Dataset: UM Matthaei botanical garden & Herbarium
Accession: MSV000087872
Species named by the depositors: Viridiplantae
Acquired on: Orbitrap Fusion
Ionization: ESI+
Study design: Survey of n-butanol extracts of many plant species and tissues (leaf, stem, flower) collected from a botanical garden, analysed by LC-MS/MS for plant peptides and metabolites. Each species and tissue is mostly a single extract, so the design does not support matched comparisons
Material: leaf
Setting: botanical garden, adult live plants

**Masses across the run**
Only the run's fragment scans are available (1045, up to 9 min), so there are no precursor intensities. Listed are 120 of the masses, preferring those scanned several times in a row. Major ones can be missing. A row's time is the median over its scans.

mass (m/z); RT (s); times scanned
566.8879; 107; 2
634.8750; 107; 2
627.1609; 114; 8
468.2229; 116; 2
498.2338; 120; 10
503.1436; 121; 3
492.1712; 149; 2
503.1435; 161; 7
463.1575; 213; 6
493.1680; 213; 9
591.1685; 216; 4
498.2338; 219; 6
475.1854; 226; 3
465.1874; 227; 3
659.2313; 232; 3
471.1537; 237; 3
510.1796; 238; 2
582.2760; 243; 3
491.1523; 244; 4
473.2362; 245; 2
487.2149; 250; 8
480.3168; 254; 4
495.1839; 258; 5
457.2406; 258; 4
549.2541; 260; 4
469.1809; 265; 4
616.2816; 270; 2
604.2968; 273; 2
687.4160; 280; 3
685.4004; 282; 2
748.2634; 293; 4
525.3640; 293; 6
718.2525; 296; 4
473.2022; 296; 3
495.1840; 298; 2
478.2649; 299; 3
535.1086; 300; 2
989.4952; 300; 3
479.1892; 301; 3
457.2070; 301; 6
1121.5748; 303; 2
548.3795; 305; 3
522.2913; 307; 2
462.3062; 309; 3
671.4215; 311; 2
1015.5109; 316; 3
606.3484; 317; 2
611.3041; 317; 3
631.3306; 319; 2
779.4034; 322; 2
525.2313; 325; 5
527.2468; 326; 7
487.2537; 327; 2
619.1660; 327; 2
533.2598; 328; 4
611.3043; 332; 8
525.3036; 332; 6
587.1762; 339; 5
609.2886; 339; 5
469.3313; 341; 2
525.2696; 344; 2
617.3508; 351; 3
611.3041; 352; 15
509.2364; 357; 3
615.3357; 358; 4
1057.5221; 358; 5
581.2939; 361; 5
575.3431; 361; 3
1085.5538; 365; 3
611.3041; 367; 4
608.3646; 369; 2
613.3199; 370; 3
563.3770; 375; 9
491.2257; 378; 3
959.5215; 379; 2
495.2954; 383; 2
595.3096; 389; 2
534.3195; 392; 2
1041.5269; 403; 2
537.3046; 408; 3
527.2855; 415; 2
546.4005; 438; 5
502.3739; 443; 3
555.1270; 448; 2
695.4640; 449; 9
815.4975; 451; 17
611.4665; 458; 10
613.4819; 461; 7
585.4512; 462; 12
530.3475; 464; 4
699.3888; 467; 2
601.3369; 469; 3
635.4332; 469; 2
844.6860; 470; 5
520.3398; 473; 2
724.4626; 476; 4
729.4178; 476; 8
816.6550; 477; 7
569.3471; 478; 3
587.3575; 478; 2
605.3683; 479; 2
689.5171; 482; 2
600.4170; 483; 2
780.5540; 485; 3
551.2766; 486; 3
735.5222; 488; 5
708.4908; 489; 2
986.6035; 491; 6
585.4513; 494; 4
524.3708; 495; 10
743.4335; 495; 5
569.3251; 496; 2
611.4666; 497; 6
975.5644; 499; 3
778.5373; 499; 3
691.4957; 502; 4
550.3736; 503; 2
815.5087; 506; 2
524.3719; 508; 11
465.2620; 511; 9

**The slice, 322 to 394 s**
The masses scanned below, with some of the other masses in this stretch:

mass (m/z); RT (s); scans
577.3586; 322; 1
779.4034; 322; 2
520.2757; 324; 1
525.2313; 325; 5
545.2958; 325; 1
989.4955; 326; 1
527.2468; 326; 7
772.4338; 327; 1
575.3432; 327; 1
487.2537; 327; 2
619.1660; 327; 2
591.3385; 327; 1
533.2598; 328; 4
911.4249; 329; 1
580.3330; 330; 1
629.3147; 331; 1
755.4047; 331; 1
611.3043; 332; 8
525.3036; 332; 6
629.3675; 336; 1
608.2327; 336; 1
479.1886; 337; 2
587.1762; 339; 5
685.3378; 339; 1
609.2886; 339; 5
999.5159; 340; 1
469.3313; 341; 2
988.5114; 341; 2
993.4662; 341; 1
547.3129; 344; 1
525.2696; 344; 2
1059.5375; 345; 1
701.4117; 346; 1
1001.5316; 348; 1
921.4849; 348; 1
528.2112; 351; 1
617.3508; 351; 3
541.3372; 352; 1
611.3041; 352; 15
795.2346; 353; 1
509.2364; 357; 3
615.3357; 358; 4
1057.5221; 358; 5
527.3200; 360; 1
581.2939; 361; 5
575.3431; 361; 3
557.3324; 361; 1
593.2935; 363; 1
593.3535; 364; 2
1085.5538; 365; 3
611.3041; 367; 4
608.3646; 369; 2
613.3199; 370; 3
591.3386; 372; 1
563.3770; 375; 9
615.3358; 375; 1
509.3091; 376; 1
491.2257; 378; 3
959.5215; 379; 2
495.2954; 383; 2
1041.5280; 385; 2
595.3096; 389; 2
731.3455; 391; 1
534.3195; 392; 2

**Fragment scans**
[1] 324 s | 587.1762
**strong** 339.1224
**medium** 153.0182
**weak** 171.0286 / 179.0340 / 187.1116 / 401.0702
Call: Likely formula C29H30O13 ([M+H]+, ion C29H31O13+). Likely class: Flavonoids.
Peaks:
153.0182 C7H5O4+
179.0340 C9H7O4+
187.1116 C13H15O+
339.1224 C20H19O5+
Chance of each structure for C29H30O13 [M+H]+:
CC1(C)C=Cc2cc(C3CC(=O)c4c(O)cc(OC5OC(COC(=O)CC(=O)O)C(O)C(O)C5O)cc4O3)ccc2O1 (in silico): 0.10
not listed: 0.90

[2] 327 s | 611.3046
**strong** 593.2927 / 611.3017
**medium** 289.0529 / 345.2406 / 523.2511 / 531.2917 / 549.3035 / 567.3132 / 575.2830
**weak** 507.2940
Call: Tentative formulas, best first: C26H47N2O14+, score 0.21. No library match.

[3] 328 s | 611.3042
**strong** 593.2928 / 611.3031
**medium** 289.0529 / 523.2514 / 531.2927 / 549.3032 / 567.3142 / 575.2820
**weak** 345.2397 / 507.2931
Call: Likely formula C29H48O12 ([M+Na]+, ion C29H48NaO12+). Likely class: Prenol lipids.
Peaks:
289.0529 C9H14NaO9+
507.2931 C26H44NaO8+
523.2514 C25H40NaO10+ (C4H8O2 lost)
531.2927 C28H44NaO8+ (CH4O4 lost)
549.3032 C28H46NaO9+ (CH2O3 lost)
567.3142 C28H48NaO10+ (CO2 lost)
593.2928 C29H46NaO11+ (H2O lost)
611.3031 C29H48NaO12+ (precursor)

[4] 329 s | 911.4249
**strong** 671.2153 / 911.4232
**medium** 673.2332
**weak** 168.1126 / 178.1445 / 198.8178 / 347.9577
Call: Ion formula probably C43H68NaO19+. Another ion of the same compound would help confirm this.
Peaks:
671.2153 C28H40NaO17+
673.2332 C28H42NaO17+
911.4232 C43H68NaO19+ (precursor)

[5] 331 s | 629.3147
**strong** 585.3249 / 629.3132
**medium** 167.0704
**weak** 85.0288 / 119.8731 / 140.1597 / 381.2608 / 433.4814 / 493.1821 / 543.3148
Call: Precursor loses C3H2O3 to 543.3148. By mass alone: 85.0288 C4H5O2+. No confident formula. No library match.

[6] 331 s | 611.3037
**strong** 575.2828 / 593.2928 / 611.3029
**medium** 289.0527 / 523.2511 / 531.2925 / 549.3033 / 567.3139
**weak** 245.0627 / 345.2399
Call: Likely formula C29H48O12 ([M+Na]+, ion C29H48NaO12+). Likely class: Prenol lipids.
Peaks:
289.0527 C9H14NaO9+
345.2399 C20H34NaO3+
523.2511 C25H40NaO10+ (C4H8O2 lost)
531.2925 C28H44NaO8+ (CH4O4 lost)
549.3033 C28H46NaO9+ (CH2O3 lost)
567.3139 C28H48NaO10+ (CO2 lost)
593.2928 C29H46NaO11+ (H2O lost)
611.3029 C29H48NaO12+ (precursor)

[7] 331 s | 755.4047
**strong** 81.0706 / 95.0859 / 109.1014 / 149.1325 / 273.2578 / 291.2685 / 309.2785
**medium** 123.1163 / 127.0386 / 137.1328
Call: By mass alone: 149.1325 C11H17+, 137.1328 C10H17+, 109.1014 C8H13+, 95.0859 C7H11+, 81.0706 C6H9+. Tentative formulas, best first: C48H55N2O6+, score 0.08. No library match.

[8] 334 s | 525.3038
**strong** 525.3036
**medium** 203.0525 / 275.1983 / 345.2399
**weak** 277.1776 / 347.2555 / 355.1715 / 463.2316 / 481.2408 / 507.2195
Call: Likely formula C26H46O9 ([M+Na]+, ion C26H46NaO9+). Likely class: Prenol lipids.
Peaks:
203.0525 C6H12NaO6+
275.1983 C16H28NaO2+
277.1776 C15H26NaO3+
345.2399 C20H34NaO3+
347.2555 C20H36NaO3+
481.2408 C23H38NaO9+ (C3H8 lost)
525.3036 C26H46NaO9+ (precursor)

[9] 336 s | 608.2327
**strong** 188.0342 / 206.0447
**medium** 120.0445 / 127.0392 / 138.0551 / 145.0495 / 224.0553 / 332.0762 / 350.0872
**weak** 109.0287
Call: Ion formula probably C29H38NO13+.
Peaks:
109.0287 C6H5O2+
120.0445 C7H6NO+
127.0392 C6H7O3+
138.0551 C7H8NO2+
145.0495 C6H9O4+
188.0342 C10H6NO3+
206.0447 C10H8NO4+
224.0553 C10H10NO5+
332.0762 C16H14NO7+
350.0872 C16H16NO8+
Chance of each structure:
Matteuorienate B, Cc1c(O)c2c(c(C)c1OC1OC(COC(=O)CC(C)(O)CC(=O)O)C(O)C(O)C1O)OC(c1ccccc1)CC2=O as [M+NH4]+: 0.10
CC1(CCC(=O)Nc2c(O)ccc(C(=O)O)c2OC2OCC(O)C(O)C2O)C(=O)C=CC23CCC(C(O)C21)C(O)(CO)C3 as [M+H]+ (in silico): 0.04
not listed: 0.86

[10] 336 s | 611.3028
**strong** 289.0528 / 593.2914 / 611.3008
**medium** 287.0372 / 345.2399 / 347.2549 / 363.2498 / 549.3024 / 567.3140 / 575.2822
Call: Precursor loses 2 H2O to 575.2822, CO2 to 567.3140. No confident formula. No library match.

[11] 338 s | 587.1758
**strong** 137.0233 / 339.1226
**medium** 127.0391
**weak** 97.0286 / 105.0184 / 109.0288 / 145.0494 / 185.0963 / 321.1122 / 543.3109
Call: Ion formula probably C29H31O13+.
Peaks:
97.0286 C5H5O2+
109.0288 C6H5O2+
127.0391 C6H7O3+
137.0233 C7H5O3+
321.1122 C20H17O4+
339.1226 C20H19O5+

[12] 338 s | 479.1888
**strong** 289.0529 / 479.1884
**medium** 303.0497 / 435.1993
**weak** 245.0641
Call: Likely formula C22H32O10 ([M+Na]+, ion C22H32NaO10+).
Peaks:
245.0641 C8H14NaO7+
289.0529 C9H14NaO9+
303.0497 C13H12NaO7+
435.1993 C21H32NaO8+ (CO2 lost)
479.1884 C22H32NaO10+ (precursor)
Chance of each structure for C22H32O10 [M+Na]+:
CC1=CC(=O)CC(C)(C)C1C=CC(C)OC1OC(COC(=O)CC(=O)O)C(O)C(O)C1O (in silico): 0.16
CC(=O)C=CC1C(C)=CC(OC2OC(COC(=O)CC(=O)O)C(O)C(O)C2O)CC1(C)C (in silico): 0.03
not listed: 0.81

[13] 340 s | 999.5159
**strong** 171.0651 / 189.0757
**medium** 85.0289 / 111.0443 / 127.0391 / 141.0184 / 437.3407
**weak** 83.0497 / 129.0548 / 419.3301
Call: Composition C50H79O20+; not identified further.
Peaks:
83.0497 C5H7O+
85.0289 C4H5O2+
111.0443 C6H7O2+
127.0391 C6H7O3+
129.0548 C6H9O3+
141.0184 C6H5O4+
171.0651 C8H11O4+
189.0757 C8H13O5+

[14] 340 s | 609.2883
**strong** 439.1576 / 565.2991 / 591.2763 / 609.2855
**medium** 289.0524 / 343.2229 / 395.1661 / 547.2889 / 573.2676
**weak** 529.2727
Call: Precursor loses 2 H2O to 573.2676, CO2 to 565.2991. No confident formula. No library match.

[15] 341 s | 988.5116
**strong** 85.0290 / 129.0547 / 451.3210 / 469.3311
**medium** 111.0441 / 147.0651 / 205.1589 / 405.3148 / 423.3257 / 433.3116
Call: Likely formula C48H74O20 ([M+NH4]+, ion C48H78NO20+). Likely class: Prenol lipids.
Peaks:
85.0290 C4H5O2+
111.0441 C6H7O2+
129.0547 C6H9O3+
147.0651 C6H11O4+
205.1589 C14H21O+
405.3148 C29H41O+
423.3257 C29H43O2+
433.3116 C30H41O2+
451.3210 C30H43O3+
469.3311 C30H45O4+

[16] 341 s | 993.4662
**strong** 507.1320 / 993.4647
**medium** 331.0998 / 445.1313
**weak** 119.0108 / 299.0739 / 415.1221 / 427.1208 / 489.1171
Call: Comes out with scan 15, and the two masses fit one molecule, C48H74O20, as [M+NH4]+ there and [M+Na]+ here. The ion is then C48H74NaO20+.
Peaks:
299.0739 C11H16NaO8+
331.0998 C12H20NaO9+
993.4647 C48H74NaO20+ (precursor)
Chance of each structure for C48H74O20 [M+Na]+:
CC1OC(OC2C(OC3C(OC4CCC5(C)C(CCC6(C)C5CC=C5C7CC(C)(C(=O)O)CC(=O)C7(C)CCC56C)C4(C)CO)OC(C(=O)O)C(O)C3O)OC(CO)C(O)C2O)C(O)C(O)C1O: 0.06
CC1OC(OC2C(O)C(C(=O)O)OC(OC3CCC4(C)C(CCC5(C)C4CC=C4C6CC(C)(C)CCC6(C(=O)O)C(O)CC45C)C3(C)C=O)C2OC2OC(CO)C(O)C(O)C2O)C(O)C(O)C1O: 0.05
CC1OC(OC2C(OC3C(OC4CCC5(C)C(CCC6(C)C5CC=C5C7CC(C)(CO)C(O)CC78CC(OC8=O)C56C)C4(C)C)OC(C(=O)O)C(O)C3O)OC(CO)C(O)C2O)C(O)C(O)C1O: 0.04
not listed: 0.85

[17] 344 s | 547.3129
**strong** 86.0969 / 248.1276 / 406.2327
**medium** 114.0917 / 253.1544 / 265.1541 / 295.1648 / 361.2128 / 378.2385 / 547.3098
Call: Likely formula C28H42N4O7 ([M+H]+, ion C28H43N4O7+). Likely class: Carboxylic acids and derivatives.
Peaks:
86.0969 C5H12N+
114.0917 C6H12NO+
253.1544 C13H21N2O3+
361.2128 C20H29N2O4+
547.3098 C28H43N4O7+ (precursor)
Chance of each structure for C28H42N4O7 [M+H]+:
CC(=O)NC(C(=O)NC1C(=O)NC(CC(C)C)C(=O)NC(C(=O)O)Cc2ccc(cc2)OC1C(C)C)C(C)C (in silico): 0.11
not listed: 0.89

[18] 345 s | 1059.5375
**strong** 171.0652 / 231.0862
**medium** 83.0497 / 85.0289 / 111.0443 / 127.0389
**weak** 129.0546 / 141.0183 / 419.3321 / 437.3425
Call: Composition C52H83O22+; not identified further. Likely class: Prenol lipids.
Peaks:
83.0497 C5H7O+
85.0289 C4H5O2+
111.0443 C6H7O2+
127.0389 C6H7O3+
129.0546 C6H9O3+
141.0183 C6H5O4+
171.0652 C8H11O4+
231.0862 C10H15O6+
419.3321 C30H43O+
437.3425 C30H45O2+

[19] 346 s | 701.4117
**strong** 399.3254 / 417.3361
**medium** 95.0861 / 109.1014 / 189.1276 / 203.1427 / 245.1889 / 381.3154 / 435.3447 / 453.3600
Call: Ion formula probably C36H61O13+.
Peaks:
95.0861 C7H11+
109.1014 C8H13+
189.1276 C13H17O+
381.3154 C27H41O+
399.3254 C27H43O2+
417.3361 C27H45O3+
453.3600 C27H49O5+

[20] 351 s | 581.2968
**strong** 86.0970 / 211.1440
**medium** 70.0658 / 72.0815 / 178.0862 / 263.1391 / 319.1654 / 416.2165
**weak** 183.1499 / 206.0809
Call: Likely formula C31H40N4O7 ([M+H]+, ion C31H41N4O7+).
Peaks:
70.0658 C4H8N+
72.0815 C4H10N+
86.0970 C5H12N+
178.0862 C10H12NO2+
183.1499 C10H19N2O+
211.1440 C11H19N2O2+
263.1391 C14H19N2O3+
319.1654 C17H23N2O4+

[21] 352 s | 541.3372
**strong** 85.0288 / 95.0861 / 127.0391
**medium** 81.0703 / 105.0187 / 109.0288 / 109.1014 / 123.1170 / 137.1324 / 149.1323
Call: Composition C29H49O9+; not identified further.
Peaks:
81.0703 C6H9+
85.0288 C4H5O2+
95.0861 C7H11+
105.0187 C3H5O4+
109.0288 C6H5O2+
109.1014 C8H13+
123.1170 C9H15+
127.0391 C6H7O3+
137.1324 C10H17+
149.1323 C11H17+

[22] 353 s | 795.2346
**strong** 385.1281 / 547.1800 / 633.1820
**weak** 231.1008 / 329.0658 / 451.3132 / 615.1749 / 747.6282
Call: Likely formula C36H42O20 ([M+H]+, ion C36H43O20+).
Peaks:
329.0658 C17H13O7+
385.1281 C21H21O7+
615.1749 C30H31O14+
633.1820 C30H33O15+

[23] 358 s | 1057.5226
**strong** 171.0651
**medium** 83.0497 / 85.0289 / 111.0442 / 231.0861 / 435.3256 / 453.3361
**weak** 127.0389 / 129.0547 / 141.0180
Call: Composition C52H81O22+; not identified further.
Peaks:
83.0497 C5H7O+
85.0289 C4H5O2+
111.0442 C6H7O2+
127.0389 C6H7O3+
129.0547 C6H9O3+
141.0180 C6H5O4+
171.0651 C8H11O4+
231.0861 C10H15O6+
435.3256 C30H43O2+
453.3361 C30H45O3+

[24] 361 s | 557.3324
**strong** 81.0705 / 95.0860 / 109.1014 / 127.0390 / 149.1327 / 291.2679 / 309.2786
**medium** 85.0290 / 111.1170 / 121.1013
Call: Composition C29H49O10+; not identified further. Likely class: Prenol lipids.
Peaks:
81.0705 C6H9+
85.0290 C4H5O2+
95.0860 C7H11+
109.1014 C8H13+
111.1170 C8H15+
121.1013 C9H13+
127.0390 C6H7O3+
149.1327 C11H17+
309.2786 C20H37O2+

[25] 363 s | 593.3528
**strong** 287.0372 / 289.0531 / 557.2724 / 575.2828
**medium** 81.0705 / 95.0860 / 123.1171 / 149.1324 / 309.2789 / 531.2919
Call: Ion formula probably C29H53O12+. This scan alone may not settle the call.

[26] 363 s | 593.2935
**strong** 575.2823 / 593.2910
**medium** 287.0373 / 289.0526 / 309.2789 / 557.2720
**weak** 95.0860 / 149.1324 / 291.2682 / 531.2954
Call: By mass alone: 149.1324 C11H17+, 95.0860 C7H11+. No confident formula. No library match.

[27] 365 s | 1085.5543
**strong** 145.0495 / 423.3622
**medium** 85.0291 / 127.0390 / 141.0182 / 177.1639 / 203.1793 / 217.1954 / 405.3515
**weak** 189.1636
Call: Tentatively CC1=C(O)C(=O)CC(OC2CC(C)(C)CC3C4=CCC5C6(C)CCC(OC7OC(C(=O)O)C(O)C(O)C7OC7OC(CO)C(O)C(O)C7OC7OC(CO)C(O)C(O)C7O)C(C)(CO)C6CCC5(C)C4(C)CCC23C)O1 or a related isomer (C54H84O22, [M+H]+).
Peaks:
85.0291 C4H5O2+
127.0390 C6H7O3+
141.0182 C6H5O4+
145.0495 C6H9O4+
177.1639 C13H21+
203.1793 C15H23+
217.1954 C16H25+
405.3515 C30H45+
423.3622 C30H47O+

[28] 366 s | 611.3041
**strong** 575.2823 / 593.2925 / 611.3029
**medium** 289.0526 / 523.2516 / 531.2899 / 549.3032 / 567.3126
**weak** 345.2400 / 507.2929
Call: Likely formula C29H48O12 ([M+Na]+, ion C29H48NaO12+).

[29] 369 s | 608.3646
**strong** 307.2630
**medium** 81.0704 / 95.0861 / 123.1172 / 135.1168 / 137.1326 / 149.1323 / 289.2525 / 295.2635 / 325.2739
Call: Ion formula probably C29H54NO12+.
Peaks:
81.0704 C6H9+
95.0861 C7H11+
123.1172 C9H15+
135.1168 C10H15+
137.1326 C10H17+
149.1323 C11H17+
289.2525 C20H33O+
295.2635 C19H35O2+
307.2630 C20H35O2+
325.2739 C20H37O3+

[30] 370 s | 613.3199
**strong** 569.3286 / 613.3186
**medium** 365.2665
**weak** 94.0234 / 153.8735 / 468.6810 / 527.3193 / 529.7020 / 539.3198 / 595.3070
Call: Ion formula probably C29H50NaO12+. This scan alone may not settle the call.

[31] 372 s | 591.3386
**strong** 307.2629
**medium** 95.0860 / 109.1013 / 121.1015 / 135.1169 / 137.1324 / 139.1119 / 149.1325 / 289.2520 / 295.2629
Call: Ion formula probably C26H53N2NaO9P+. Another ion of the same compound would help confirm this.
Peaks:
95.0860 C7H11+
109.1013 C8H13+
121.1015 C9H13+
135.1169 C10H15+
137.1324 C10H17+
139.1119 C9H15O+
149.1325 C11H17+
289.2520 C18H34NaO+

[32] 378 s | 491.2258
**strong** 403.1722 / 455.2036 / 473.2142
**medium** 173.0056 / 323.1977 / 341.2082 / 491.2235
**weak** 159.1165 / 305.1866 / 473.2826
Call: Likely formula C24H36O9 ([M+Na]+, ion C24H36NaO9+).
Peaks:
173.0056 C4H6NaO6+
473.2142 C24H34NaO8+ (H2O lost)
491.2235 C24H36NaO9+ (precursor)

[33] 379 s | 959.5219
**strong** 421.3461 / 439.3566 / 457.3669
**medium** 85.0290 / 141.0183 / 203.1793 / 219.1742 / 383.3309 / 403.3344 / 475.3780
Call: Composition C48H79O19+; not identified further.

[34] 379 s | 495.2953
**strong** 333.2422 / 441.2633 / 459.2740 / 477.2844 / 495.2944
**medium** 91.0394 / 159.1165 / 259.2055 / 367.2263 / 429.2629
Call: Ion formula probably C27H43O8+.
Peaks:
91.0394 C3H7O3+
259.2055 C18H27O+
333.2422 C21H33O3+
441.2633 C27H37O5+ (3 H2O lost)
459.2740 C27H39O6+ (2 H2O lost)
477.2844 C27H41O7+ (H2O lost)
495.2944 C27H43O8+ (precursor)

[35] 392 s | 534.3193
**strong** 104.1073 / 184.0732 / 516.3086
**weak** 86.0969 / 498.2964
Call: Likely the lipid PC 18:2 (C26H48NO8P, [M+H]+).
Peaks:
86.0969 C5H12N+
104.1073 C5H14NO+
184.0732 C5H15NO4P+
516.3086 C26H47NO7P+ (H2O lost)

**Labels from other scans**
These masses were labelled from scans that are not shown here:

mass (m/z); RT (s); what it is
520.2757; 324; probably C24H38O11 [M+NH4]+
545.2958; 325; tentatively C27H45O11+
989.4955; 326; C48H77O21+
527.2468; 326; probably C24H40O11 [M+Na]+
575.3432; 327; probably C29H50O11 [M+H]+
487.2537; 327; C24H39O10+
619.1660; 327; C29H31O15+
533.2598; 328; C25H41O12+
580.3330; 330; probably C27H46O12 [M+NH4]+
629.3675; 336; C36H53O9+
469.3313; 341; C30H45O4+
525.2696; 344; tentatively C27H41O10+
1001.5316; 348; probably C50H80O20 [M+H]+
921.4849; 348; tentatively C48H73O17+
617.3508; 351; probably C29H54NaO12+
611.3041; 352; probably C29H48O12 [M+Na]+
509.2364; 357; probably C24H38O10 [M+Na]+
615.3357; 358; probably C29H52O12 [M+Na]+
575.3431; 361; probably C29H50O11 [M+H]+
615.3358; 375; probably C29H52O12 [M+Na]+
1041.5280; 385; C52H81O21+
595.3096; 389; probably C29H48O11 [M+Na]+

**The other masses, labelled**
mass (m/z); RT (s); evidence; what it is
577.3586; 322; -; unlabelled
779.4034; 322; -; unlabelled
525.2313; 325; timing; probably [M+Na]+ of the molecule that gives 520.2757 (C24H38O11)
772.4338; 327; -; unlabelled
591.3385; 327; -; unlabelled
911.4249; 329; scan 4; tentatively C43H68NaO19+
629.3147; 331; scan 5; unlabelled
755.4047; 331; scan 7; unlabelled
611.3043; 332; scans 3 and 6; probably C29H48O12 [M+Na]+
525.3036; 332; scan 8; probably C26H46O9 [M+Na]+
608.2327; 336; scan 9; tentatively C29H38NO13+
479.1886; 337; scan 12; probably C22H32O10 [M+Na]+
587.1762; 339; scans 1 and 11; probably C29H30O13 [M+H]+
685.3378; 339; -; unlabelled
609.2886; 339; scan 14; unlabelled
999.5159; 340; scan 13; C50H79O20+
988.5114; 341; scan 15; probably C48H74O20 [M+NH4]+
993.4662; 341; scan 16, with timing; probably [M+Na]+ of the molecule that gives 988.5114 (C48H74O20)
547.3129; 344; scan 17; probably C28H42N4O7 [M+H]+
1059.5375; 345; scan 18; C52H83O22+
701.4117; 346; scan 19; tentatively C36H61O13+
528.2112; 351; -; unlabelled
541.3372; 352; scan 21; C29H49O9+
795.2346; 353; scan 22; probably C36H42O20 [M+H]+
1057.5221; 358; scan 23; C52H81O22+
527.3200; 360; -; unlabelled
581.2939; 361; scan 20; probably C31H40N4O7 [M+H]+
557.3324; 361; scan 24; C29H49O10+
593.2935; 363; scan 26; unlabelled
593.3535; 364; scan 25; tentatively C29H53O12+
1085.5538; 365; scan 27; tentatively CC1=C(O)C(=O)CC(OC2CC(C)(C)CC3C4=CCC5C6(C)CCC(OC7OC(C(=O)O)C(O)C(O)C7OC7OC(CO)C(O)C(O)C7OC7OC(CO)C(O)C(O)C7O)C(C)(CO)C6CCC5(C)C4(C)CCC23C)O1 or an isomer, C54H84O22 [M+H]+
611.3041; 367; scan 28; probably C29H48O12 [M+Na]+
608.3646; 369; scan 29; tentatively C29H54NO12+
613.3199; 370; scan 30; tentatively C29H50NaO12+
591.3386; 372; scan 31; tentatively C26H53N2NaO9P+
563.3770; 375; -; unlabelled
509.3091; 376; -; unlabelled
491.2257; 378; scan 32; probably C24H36O9 [M+Na]+
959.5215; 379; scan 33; probably C48H79O19+
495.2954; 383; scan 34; tentatively C27H43O8+
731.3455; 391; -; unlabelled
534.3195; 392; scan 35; likely PC 18:2, C26H48NO8P [M+H]+

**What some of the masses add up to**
- At 324 s, 2 masses probably come from one molecule, C24H38O11: 520.2757 [M+NH4]+ and 525.2313 [M+Na]+.
- At 341 s, 2 masses probably come from one molecule, C48H74O20: 988.5114 [M+NH4]+ and 993.4662 [M+Na]+.